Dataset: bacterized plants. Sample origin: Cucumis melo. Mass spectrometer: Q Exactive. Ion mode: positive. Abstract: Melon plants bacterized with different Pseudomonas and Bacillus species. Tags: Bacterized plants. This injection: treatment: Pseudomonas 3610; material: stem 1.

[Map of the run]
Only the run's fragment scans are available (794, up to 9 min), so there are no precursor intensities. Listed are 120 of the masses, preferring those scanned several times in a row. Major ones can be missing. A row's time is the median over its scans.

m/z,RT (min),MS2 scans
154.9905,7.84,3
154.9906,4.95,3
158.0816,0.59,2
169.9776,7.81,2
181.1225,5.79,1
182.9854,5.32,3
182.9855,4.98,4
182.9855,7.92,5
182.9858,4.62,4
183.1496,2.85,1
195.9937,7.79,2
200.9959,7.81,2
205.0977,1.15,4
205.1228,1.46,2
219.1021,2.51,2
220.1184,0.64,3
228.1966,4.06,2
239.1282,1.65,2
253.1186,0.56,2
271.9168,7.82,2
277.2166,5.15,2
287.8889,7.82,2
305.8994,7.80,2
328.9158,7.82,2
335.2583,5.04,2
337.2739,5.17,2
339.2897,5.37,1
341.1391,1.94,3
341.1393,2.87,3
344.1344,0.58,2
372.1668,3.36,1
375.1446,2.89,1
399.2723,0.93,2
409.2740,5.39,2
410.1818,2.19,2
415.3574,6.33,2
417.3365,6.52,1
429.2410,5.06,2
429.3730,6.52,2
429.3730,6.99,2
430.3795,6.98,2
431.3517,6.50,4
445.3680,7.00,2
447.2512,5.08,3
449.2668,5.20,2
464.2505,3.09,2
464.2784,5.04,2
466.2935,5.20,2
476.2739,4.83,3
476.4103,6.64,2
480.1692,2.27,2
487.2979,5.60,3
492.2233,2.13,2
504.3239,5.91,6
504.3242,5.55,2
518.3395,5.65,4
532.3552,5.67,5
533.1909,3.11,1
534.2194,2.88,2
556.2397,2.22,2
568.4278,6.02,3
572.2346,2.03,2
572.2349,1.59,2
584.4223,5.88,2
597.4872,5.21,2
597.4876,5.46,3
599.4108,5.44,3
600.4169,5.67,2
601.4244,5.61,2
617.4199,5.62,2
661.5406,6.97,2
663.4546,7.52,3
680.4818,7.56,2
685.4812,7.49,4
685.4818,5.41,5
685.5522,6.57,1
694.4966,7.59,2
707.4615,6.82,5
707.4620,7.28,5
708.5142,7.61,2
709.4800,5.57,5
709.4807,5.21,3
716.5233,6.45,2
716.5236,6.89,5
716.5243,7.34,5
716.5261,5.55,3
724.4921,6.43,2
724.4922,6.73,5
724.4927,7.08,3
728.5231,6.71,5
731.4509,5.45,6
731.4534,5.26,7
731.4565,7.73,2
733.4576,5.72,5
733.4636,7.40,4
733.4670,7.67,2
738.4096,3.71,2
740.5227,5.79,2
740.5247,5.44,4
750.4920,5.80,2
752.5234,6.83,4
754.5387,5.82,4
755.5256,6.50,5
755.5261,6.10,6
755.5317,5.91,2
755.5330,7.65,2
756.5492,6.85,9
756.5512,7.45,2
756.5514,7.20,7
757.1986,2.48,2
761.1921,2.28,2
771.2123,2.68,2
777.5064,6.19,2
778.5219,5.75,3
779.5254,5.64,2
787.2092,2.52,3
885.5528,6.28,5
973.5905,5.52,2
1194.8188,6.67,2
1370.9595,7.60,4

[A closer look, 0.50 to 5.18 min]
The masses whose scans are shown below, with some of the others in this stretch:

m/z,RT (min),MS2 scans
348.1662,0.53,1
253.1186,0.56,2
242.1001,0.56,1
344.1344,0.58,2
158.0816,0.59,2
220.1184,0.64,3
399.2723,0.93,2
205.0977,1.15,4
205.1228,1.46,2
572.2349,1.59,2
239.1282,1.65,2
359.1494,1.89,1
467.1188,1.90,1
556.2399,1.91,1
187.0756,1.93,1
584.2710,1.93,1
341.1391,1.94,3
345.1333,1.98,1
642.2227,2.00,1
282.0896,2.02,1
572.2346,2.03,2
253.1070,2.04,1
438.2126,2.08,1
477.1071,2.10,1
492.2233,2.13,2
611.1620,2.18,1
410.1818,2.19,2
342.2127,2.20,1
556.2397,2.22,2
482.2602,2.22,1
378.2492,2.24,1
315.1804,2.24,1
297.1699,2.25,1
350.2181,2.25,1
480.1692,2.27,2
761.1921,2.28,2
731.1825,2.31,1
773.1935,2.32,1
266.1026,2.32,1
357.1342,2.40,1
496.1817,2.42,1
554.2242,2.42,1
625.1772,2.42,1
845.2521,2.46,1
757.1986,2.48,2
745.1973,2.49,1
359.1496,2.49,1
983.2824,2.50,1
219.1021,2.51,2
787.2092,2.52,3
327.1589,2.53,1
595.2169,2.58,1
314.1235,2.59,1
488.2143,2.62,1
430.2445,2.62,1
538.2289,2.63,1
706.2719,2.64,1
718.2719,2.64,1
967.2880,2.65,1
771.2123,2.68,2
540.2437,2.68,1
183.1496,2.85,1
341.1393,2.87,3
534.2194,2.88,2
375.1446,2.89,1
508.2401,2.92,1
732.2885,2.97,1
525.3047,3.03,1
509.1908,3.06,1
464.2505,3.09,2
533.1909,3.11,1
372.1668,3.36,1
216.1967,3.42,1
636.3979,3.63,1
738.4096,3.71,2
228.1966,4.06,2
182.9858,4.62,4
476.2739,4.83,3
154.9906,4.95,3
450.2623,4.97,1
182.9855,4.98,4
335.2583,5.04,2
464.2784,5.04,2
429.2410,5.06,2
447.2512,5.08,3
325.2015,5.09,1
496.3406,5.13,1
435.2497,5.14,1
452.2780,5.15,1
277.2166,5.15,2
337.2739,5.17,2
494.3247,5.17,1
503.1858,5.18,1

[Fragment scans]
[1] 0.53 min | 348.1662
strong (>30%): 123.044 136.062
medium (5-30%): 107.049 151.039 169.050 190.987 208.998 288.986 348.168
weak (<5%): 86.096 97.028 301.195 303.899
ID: Small ions: 136.062 C5H6N5+, 123.044 C7H7O2+, 107.049 C7H7O+. Possible markers: 136.062 (protonated adenine).

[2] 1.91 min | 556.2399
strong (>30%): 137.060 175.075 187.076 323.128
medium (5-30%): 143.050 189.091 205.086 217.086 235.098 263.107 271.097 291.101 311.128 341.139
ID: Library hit: COc1cc(C(O)C2COC(c3ccc(OC4OC(CO)C(O)C(O)C4O)c(OC)c3)C2CO)ccc1O; C26H34O12; [M+NH4]+. Ambiguous: olivil 4-O-glucopyranoside (COc1cc(CC2(O)COC(c3ccc(OC4OC(CO)C(O)C(O)C4O)c(OC)c3)C2CO)ccc1O) fits too.

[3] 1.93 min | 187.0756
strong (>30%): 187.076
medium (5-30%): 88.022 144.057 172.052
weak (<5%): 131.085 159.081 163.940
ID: Composition C12H11O2+; not identified further. (p = 0.99)

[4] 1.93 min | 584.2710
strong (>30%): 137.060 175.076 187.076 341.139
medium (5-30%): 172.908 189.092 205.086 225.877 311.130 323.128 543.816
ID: Ion C28H42NO12+, likely [M+NH4]+ of C28H38O12; structure open. (p = 0.94)

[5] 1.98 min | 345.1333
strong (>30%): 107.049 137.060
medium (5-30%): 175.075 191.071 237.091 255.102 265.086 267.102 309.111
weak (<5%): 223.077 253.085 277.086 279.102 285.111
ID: Composition C19H21O6+; not identified further. (p = 0.93)

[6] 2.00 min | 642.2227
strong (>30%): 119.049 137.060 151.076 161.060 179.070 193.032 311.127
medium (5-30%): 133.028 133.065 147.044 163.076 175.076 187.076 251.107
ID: Composition C29H40NO13S+; not identified further. (p = 0.92)

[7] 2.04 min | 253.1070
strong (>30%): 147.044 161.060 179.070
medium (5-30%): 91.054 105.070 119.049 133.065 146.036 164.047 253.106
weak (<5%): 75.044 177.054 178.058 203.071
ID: Composition C13H17O5+; not identified further. (p = 1.00).
Structure candidates for C13H16O5 [M+H]+, most likely first: COc1cc(C=CC=O)ccc1OC(CO)CO 0.28; none of these 0.72

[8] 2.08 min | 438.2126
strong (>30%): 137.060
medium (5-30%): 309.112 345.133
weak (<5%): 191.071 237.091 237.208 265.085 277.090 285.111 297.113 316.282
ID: Ion C22H32NO8+, likely [M+NH4]+ of C22H28O8; structure open. (p = 0.95)

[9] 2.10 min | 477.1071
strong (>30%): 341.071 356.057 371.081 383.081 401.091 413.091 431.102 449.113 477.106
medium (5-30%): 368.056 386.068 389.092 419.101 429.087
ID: Formula C21H13FN8O5 ([M+H]+), rings plus double bonds: 19. No structure assigned.

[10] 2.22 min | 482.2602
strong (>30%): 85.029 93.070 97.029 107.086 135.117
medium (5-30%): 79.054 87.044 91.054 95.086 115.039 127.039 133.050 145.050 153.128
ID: Level 3: related to the [M+NH4]+ ion of [(1S,5R)-6,6-Dimethylbicyclo[3.1.1]hept-2-en-2-yl]methyl 6-O-alpha-L-arabinopyranosyl-beta-D-glucopyranoside, CC1(C)C2CC=C(COC3OC(COC4OCC(O)C(O)C4O)C(O)C(O)C3O)C1C2, with +H2O (+18.0106 Da). That gives C21H40NO11+. Treat the relationship as a lead only.

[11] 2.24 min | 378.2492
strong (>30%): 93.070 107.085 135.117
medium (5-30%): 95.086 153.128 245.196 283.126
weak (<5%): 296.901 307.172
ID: Ion C18H36NO7+, likely [M+NH4]+ of C18H32O7; structure open. (p = 0.97)

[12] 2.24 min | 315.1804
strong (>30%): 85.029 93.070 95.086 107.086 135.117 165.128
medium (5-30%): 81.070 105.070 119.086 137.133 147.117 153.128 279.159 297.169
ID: Composition C16H27O6+; not identified further. (p = 0.99)

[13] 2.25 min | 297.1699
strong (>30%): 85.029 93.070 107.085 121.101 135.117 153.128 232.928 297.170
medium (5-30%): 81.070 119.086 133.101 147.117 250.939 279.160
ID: Composition C16H25O5+; not identified further. (p = 0.95)

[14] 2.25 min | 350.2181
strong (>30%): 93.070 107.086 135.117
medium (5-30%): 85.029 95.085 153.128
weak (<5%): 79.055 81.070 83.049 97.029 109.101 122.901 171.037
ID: Ion C16H32NO7+, likely [M+NH4]+ of C16H28O7; structure open. (p = 0.99).
Structure candidates for C16H28O7 [M+NH4]+, most likely first: CC(C)C1(OC2OC(CO)C(O)C(O)C2O)CC=C(CO)CC1 0.05; CC(C)=CCC(O)C(C)=CCOC1OC(CO)C(O)C(O)C1O 0.05; none of these 0.90

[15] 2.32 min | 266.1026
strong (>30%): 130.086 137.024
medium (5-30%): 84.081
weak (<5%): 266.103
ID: Ion C13H16NO5+, likely [M+H]+ of C13H15NO5; structure open. (p = 1.00).
Structure candidates for C13H15NO5 [M+H]+, most likely first: 1-(2,4-dihydroxybenzoyl)piperidine-2-carboxylic acid, O=C(O)C1CCCCN1C(=O)c1ccc(O)cc1O 0.16; 1-(2,5-dihydroxybenzoyl)piperidine-2-carboxylic acid, O=C(O)C1CCCCN1C(=O)c1cc(O)ccc1O 0.04; CC1(C(=O)O)CCCN1C(=O)c1ccc(O)cc1O 0.04; 1-(2,3-dihydroxybenzoyl)piperidine-2-carboxylic acid, O=C(O)C1CCCCN1C(=O)c1cccc(O)c1O 0.04; none of these 0.72

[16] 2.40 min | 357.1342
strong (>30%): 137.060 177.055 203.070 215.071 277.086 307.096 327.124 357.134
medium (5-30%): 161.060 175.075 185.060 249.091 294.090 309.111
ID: Composition C20H21O6+; not identified further. (p = 1.00)

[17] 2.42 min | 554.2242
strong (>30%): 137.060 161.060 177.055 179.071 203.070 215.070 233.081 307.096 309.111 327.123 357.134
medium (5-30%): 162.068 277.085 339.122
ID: Ion C26H36NO12+, likely [M+NH4]+ of C26H32O12; structure open. (p = 0.99)

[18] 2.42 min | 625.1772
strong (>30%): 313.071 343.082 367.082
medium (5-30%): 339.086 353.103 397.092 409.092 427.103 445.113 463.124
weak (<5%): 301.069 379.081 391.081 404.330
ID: Composition C28H33O16+; not identified further. (p = 1.00)

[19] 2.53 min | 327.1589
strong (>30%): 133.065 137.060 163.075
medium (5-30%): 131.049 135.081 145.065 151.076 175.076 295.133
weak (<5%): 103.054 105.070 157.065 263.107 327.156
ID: Composition C20H23O4+; not identified further. (p = 1.00)

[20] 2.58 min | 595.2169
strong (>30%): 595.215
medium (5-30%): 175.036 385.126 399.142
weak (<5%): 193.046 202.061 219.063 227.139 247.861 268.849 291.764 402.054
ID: Ion C30H36NaO11+, likely [M+Na]+ of C30H36O11; structure open. (p = 0.96).
Structure candidates for C30H36O11 [M+Na]+, most likely first: COc1cc(C(O)C(CO)Oc2ccc(C(O)C(CO)Oc3ccc(C=CCO)cc3OC)cc2OC)ccc1O (in silico) 0.13; COc1cc(C(O)C(CO)Oc2c(OC)cc(C3Oc4c(O)cc(CCCO)cc4C3CO)cc2OC)ccc1O (in silico) 0.06; COc1cc(C(O)C(CO)Oc2ccc(C3OC(c4ccc(O)c(OC)c4)C(CO)C3CO)cc2OC)ccc1O 0.03; COc1ccc(C(O)C(CO)Oc2c(OC)cc(C3Oc4c(O)cc(CCCO)cc4C3CO)cc2OC)cc1O 0.03; none of these 0.75

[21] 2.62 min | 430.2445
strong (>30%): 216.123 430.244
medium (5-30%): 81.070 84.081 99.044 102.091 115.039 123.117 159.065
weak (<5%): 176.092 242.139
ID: Composition C21H36NO8+; not identified further. (p = 0.99)

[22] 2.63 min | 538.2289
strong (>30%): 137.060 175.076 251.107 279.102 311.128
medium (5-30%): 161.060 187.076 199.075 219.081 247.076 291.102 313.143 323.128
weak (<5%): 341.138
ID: [M+NH4]+ of C26H32O11. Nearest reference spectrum Dehydrodiconiferyl alcohol 4-O-beta-D-glucopyranoside, COc1cc(C2Oc3c(OC)cc(C=CCO)cc3C2CO)ccc1OC1OC(CO)C(O)C(O)C1O; the fit is partial, so an isomer is as likely.

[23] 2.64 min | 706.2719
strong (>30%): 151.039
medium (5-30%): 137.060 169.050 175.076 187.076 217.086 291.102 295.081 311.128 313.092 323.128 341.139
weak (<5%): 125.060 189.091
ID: Ion C34H44NO15+, likely [M+NH4]+ of C34H40O15; structure open. (p = 0.99).
Structure candidates for C34H40O15 [M+NH4]+, most likely first: COc1cc(C(=O)OCC2OC(Oc3ccc(C4OCC(C(O)c5ccc(O)c(OC)c5)C4CO)cc3OC)C(O)C(O)C2O)ccc1O (in silico) 0.09; COc1cc(C(=O)OCC2OC(Oc3ccc(C(O)C4COC(c5ccc(O)c(OC)c5)C4CO)cc3OC)C(O)C(O)C2O)ccc1O (in silico) 0.07; none of these 0.84

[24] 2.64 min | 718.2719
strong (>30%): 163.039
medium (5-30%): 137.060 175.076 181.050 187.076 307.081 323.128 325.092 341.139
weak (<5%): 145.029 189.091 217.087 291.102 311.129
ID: Ion C35H44NO15+, likely [M+NH4]+ of C35H40O15; structure open. (p = 0.98).
Structure candidates for C35H40O15 [M+NH4]+, most likely first: COc1cc(C2OCC(C(O)c3ccc(OC4OC(COC(=O)C=Cc5ccc(O)c(O)c5)C(O)C(O)C4O)c(OC)c3)C2CO)ccc1O (in silico) 0.06; COc1cc(C(O)C2COC(c3ccc(O)c(OC)c3)C2COC2OC(COC(=O)C=Cc3ccc(O)c(O)c3)C(O)C(O)C2O)ccc1O (in silico) 0.05; COc1cc(C(O)C2COC(c3ccc(OC4OC(COC(=O)C=Cc5ccc(O)c(O)c5)C(O)C(O)C4O)c(OC)c3)C2CO)ccc1O (in silico) 0.03; none of these 0.86

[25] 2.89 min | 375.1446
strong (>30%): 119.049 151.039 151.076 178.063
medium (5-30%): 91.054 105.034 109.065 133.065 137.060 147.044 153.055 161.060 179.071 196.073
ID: Ion C20H23O7+, likely [M+H]+ of C20H22O7; structure open. (p = 0.88)

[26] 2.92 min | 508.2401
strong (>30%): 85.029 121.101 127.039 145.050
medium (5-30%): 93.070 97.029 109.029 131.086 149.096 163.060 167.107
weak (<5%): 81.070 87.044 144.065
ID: Ion C22H38NO12+, likely [M+NH4]+ of C22H34O12; structure open. (p = 0.99).
Structure candidates for C22H34O12 [M+NH4]+, most likely first: jasminoside R, CC1=C(C(=O)OC2OC(COC3OC(CO)C(O)C(O)C3O)C(O)C(O)C2O)C(C)(C)CC=C1 0.21; CCC=CCC=CC=CC(=O)OC1OC(CO)C(O)C(O)C1OC1OC(CO)C(O)C(O)C1O 0.06; none of these 0.73

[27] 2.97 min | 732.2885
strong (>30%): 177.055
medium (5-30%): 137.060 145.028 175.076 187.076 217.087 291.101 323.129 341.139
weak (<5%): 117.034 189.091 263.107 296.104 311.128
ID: Ion C36H46NO15+, likely [M+NH4]+ of C36H42O15; structure open. (p = 0.99) Class: Lignan glycosides.

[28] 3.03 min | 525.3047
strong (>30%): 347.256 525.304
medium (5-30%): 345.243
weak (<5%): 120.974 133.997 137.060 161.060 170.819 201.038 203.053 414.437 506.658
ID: Ion C26H46NaO9+, likely [M+Na]+ of C26H46O9; structure open. (p = 0.94)

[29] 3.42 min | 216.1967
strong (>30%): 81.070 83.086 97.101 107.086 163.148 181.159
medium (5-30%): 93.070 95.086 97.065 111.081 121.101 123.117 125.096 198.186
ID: Composition C12H26NO2+; not identified further. (p = 1.00)

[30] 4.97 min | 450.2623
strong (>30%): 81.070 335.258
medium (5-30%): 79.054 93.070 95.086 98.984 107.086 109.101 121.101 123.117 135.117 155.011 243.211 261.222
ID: Composition C21H41NO7P+; not identified further. (p = 0.99)

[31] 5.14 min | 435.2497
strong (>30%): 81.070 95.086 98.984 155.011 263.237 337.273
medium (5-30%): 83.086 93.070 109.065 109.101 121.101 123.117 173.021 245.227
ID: Ion C21H40O7P+, likely [M+H]+ of C21H39O7P; structure open. (p = 0.93) Class: Glycerophospholipids.

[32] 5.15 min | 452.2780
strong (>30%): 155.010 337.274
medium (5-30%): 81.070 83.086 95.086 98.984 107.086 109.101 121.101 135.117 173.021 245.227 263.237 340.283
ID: Comes out with scan 31, and together they fit one molecule, C21H39O7P, as [M+H]+ there and [M+NH4]+ here. That would make the ion C21H43NO7P+.

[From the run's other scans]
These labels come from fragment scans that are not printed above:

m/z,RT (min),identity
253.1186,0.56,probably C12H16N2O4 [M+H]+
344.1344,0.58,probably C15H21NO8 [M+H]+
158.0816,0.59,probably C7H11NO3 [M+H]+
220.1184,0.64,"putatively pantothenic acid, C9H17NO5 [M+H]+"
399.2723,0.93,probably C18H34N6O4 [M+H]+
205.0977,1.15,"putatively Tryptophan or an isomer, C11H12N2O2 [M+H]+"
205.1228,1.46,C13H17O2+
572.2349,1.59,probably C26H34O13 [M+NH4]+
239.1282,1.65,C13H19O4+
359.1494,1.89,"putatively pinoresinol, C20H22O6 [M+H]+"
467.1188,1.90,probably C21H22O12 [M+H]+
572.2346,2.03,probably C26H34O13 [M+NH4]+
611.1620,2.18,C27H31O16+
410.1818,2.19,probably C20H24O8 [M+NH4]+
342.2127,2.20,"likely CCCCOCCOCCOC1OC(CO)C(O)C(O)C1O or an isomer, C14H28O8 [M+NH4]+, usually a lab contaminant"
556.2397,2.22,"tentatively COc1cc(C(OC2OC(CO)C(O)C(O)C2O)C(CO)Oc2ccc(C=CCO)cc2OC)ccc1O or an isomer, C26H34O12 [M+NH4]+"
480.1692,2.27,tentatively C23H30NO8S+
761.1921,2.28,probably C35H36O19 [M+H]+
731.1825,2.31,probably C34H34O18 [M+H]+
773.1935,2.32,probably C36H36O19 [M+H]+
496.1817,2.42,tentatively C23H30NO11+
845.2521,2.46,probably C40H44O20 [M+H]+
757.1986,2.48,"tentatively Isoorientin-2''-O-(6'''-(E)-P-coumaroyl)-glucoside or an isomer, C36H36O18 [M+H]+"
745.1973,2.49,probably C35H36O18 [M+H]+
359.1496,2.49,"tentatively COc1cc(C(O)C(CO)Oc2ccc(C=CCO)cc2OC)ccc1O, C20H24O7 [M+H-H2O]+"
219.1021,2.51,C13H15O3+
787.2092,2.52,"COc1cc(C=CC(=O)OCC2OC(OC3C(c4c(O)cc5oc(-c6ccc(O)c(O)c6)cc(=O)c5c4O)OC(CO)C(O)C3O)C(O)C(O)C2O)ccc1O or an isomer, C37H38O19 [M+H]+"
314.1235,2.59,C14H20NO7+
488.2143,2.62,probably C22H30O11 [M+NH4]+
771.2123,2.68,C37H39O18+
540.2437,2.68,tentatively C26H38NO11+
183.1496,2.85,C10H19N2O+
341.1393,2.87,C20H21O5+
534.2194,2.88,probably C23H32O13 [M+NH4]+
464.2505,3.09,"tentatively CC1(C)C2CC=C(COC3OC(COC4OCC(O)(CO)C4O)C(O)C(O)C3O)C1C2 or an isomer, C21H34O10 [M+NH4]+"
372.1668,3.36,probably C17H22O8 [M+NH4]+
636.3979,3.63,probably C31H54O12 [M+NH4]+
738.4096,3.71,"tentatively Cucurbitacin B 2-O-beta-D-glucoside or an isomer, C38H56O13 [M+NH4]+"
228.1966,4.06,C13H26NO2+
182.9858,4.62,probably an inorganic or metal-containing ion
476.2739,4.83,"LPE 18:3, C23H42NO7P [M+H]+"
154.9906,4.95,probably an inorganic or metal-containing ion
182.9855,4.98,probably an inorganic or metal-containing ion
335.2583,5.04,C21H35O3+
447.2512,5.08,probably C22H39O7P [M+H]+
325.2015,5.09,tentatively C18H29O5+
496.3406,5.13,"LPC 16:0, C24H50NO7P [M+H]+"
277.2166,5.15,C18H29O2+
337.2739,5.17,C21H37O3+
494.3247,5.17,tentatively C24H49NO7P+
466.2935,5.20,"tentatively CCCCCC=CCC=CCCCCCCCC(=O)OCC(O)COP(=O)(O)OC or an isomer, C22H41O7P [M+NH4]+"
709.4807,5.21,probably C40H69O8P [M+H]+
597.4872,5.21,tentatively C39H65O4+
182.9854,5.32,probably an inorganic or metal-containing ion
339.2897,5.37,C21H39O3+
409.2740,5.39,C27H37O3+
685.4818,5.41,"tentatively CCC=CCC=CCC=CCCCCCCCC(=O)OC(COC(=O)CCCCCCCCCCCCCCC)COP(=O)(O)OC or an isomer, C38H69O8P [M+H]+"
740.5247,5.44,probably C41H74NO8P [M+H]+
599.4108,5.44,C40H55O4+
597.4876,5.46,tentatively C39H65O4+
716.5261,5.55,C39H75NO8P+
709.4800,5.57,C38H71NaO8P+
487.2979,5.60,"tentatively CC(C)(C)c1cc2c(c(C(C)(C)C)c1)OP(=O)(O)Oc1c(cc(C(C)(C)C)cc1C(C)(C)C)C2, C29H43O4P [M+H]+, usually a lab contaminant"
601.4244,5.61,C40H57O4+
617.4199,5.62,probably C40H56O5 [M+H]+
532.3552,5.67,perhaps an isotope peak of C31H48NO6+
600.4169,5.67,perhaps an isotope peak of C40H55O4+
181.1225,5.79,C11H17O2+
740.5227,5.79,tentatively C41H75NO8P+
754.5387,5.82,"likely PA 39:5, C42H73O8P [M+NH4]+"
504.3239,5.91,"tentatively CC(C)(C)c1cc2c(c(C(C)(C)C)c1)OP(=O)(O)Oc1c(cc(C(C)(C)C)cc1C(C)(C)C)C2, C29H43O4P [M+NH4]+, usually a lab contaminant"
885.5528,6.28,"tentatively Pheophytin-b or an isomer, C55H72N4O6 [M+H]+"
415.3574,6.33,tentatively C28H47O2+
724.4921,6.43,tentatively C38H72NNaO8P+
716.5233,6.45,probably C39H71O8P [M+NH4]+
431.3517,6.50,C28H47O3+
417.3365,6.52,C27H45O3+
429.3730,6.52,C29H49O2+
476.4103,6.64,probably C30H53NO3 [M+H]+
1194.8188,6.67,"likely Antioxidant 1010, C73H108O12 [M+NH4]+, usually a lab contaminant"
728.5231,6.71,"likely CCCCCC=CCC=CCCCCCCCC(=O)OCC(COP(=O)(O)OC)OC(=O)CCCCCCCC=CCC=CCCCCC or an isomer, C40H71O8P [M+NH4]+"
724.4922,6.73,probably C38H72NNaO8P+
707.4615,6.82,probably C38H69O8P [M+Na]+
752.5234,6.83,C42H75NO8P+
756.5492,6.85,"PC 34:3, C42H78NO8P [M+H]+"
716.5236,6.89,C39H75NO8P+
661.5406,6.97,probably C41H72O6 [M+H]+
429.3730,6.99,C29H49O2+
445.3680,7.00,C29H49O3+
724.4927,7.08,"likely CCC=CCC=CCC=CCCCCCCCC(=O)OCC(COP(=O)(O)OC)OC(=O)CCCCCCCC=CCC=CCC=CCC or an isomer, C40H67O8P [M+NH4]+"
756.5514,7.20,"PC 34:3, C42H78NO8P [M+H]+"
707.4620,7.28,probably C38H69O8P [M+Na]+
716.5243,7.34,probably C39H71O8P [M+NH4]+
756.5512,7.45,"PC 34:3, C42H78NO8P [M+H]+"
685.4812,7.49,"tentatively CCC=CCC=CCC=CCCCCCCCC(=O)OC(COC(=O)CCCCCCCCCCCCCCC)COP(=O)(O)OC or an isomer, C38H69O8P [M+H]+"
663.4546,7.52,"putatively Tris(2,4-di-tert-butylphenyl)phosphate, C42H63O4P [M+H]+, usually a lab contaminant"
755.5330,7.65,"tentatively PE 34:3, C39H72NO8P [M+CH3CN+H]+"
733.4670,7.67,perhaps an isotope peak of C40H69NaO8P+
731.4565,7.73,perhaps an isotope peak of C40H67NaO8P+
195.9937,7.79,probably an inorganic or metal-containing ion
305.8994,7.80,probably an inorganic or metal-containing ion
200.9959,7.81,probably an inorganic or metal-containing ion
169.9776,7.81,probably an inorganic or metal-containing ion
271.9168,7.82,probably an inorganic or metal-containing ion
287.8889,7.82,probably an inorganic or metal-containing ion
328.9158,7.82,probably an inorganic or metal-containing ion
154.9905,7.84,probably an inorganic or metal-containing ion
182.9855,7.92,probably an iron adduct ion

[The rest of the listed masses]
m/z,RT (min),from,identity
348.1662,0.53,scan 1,unknown
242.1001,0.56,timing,probably [M+Na]+ of the molecule that gives 220.1184 (putatively pantothenic acid)
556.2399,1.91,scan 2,"putatively COc1cc(C(O)C2COC(c3ccc(OC4OC(CO)C(O)C(O)C4O)c(OC)c3)C2CO)ccc1O or an isomer, C26H34O12 [M+NH4]+"
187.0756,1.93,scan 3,C12H11O2+
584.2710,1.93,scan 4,probably C28H38O12 [M+NH4]+
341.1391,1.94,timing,probably [M+H-H2O]+ of the molecule that gives 359.1494 (putatively pinoresinol)
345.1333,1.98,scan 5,C19H21O6+
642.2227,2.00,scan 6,C29H40NO13S+
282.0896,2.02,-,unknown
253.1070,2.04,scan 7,C13H17O5+
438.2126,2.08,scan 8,probably C22H28O8 [M+NH4]+
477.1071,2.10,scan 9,probably C21H13FN8O5 [M+H]+
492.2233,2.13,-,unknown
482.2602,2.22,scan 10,C21H40NO11+
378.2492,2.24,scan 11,probably C18H32O7 [M+NH4]+
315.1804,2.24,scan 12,C16H27O6+
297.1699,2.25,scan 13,C16H25O5+
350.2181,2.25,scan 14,probably C16H28O7 [M+NH4]+
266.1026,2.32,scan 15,probably C13H15NO5 [M+H]+
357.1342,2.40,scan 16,C20H21O6+
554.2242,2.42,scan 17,probably C26H32O12 [M+NH4]+
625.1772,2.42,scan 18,C28H33O16+
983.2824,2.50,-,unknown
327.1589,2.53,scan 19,C20H23O4+
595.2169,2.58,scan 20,probably C30H36O11 [M+Na]+
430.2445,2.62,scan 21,C21H36NO8+
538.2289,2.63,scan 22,"tentatively Dehydrodiconiferyl alcohol 4-O-beta-D-glucopyranoside or an isomer, C26H32O11 [M+NH4]+"
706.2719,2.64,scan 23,probably C34H40O15 [M+NH4]+
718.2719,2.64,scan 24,probably C35H40O15 [M+NH4]+
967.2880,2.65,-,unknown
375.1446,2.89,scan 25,probably C20H22O7 [M+H]+
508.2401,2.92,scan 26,probably C22H34O12 [M+NH4]+
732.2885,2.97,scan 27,probably C36H42O15 [M+NH4]+
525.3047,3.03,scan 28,probably C26H46O9 [M+Na]+
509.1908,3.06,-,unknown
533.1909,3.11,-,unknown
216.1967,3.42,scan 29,C12H26NO2+
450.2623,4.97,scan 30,C21H41NO7P+
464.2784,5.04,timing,probably [M+NH4]+ of the molecule that gives 447.2512 (C22H39O7P)
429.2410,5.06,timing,probably [M+H-H2O]+ of the molecule that gives 447.2512 (C22H39O7P)
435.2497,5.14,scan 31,probably C21H39O7P [M+H]+
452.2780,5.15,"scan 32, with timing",probably [M+NH4]+ of the molecule that gives 435.2497 (C21H39O7P)
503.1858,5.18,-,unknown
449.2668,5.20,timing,probably [M+H]+ of the molecule that gives 466.2935 (tentatively CCCCCC=CCC=CCCCCCCCC(=O)OCC(O)COP(=O)(O)OC or an isomer)
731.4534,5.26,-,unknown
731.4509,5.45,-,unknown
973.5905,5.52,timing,"probably [2M+H]+ of the molecule that gives 487.2979 (C29H43O4P), usually a lab contaminant"
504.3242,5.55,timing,"probably [M+NH4]+ of the molecule that gives 487.2979 (C29H43O4P), usually a lab contaminant"
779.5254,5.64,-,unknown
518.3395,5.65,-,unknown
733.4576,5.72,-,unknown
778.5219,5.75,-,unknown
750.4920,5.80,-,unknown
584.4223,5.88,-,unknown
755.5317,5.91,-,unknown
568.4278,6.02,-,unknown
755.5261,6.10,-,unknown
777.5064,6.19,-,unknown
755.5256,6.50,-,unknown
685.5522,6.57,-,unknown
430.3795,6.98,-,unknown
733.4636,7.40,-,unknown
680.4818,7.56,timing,"probably [M+NH4]+ of the molecule that gives 663.4546 (putatively Tris(2,4-di-tert-butylphenyl)phosphate), usually a lab contaminant"
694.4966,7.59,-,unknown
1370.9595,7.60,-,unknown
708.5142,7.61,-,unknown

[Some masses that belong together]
- At 0.64 min, 2 masses probably come from one molecule, putatively pantothenic acid (C9H17NO5): 220.1184 [M+H]+ and 242.1001 [M+Na]+.
- At 1.89 min, 2 masses probably come from one molecule, putatively pinoresinol (C20H22O6): 359.1494 [M+H]+ and 341.1391 [M+H-H2O]+.
- At 5.08 min, 3 masses probably come from one molecule, C22H39O7P: 447.2512 [M+H]+, 464.2784 [M+NH4]+ and 429.2410 [M+H-H2O]+.
- At 5.14 min, 2 masses probably come from one molecule, C21H39O7P: 435.2497 [M+H]+ and 452.2780 [M+NH4]+.
- At 5.20 min, 2 masses probably come from one molecule, tentatively CCCCCC=CCC=CCCCCCCCC(=O)OCC(O)COP(=O)(O)OC or an isomer (C22H41O7P): 466.2935 [M+NH4]+ and 449.2668 [M+H]+.
- At 5.60 min, 3 masses probably come from one molecule, tentatively CC(C)(C)c1cc2c(c(C(C)(C)C)c1)OP(=O)(O)Oc1c(cc(C(C)(C)C)cc1C(C)(C)C)C2 (C29H43O4P), usually a lab contaminant: 487.2979 [M+H]+, 504.3242 [M+NH4]+ and 973.5905 [2M+H]+.
- At 7.52 min, 2 masses probably come from one molecule, putatively Tris(2,4-di-tert-butylphenyl)phosphate (C42H63O4P), usually a lab contaminant: 663.4546 [M+H]+ and 680.4818 [M+NH4]+.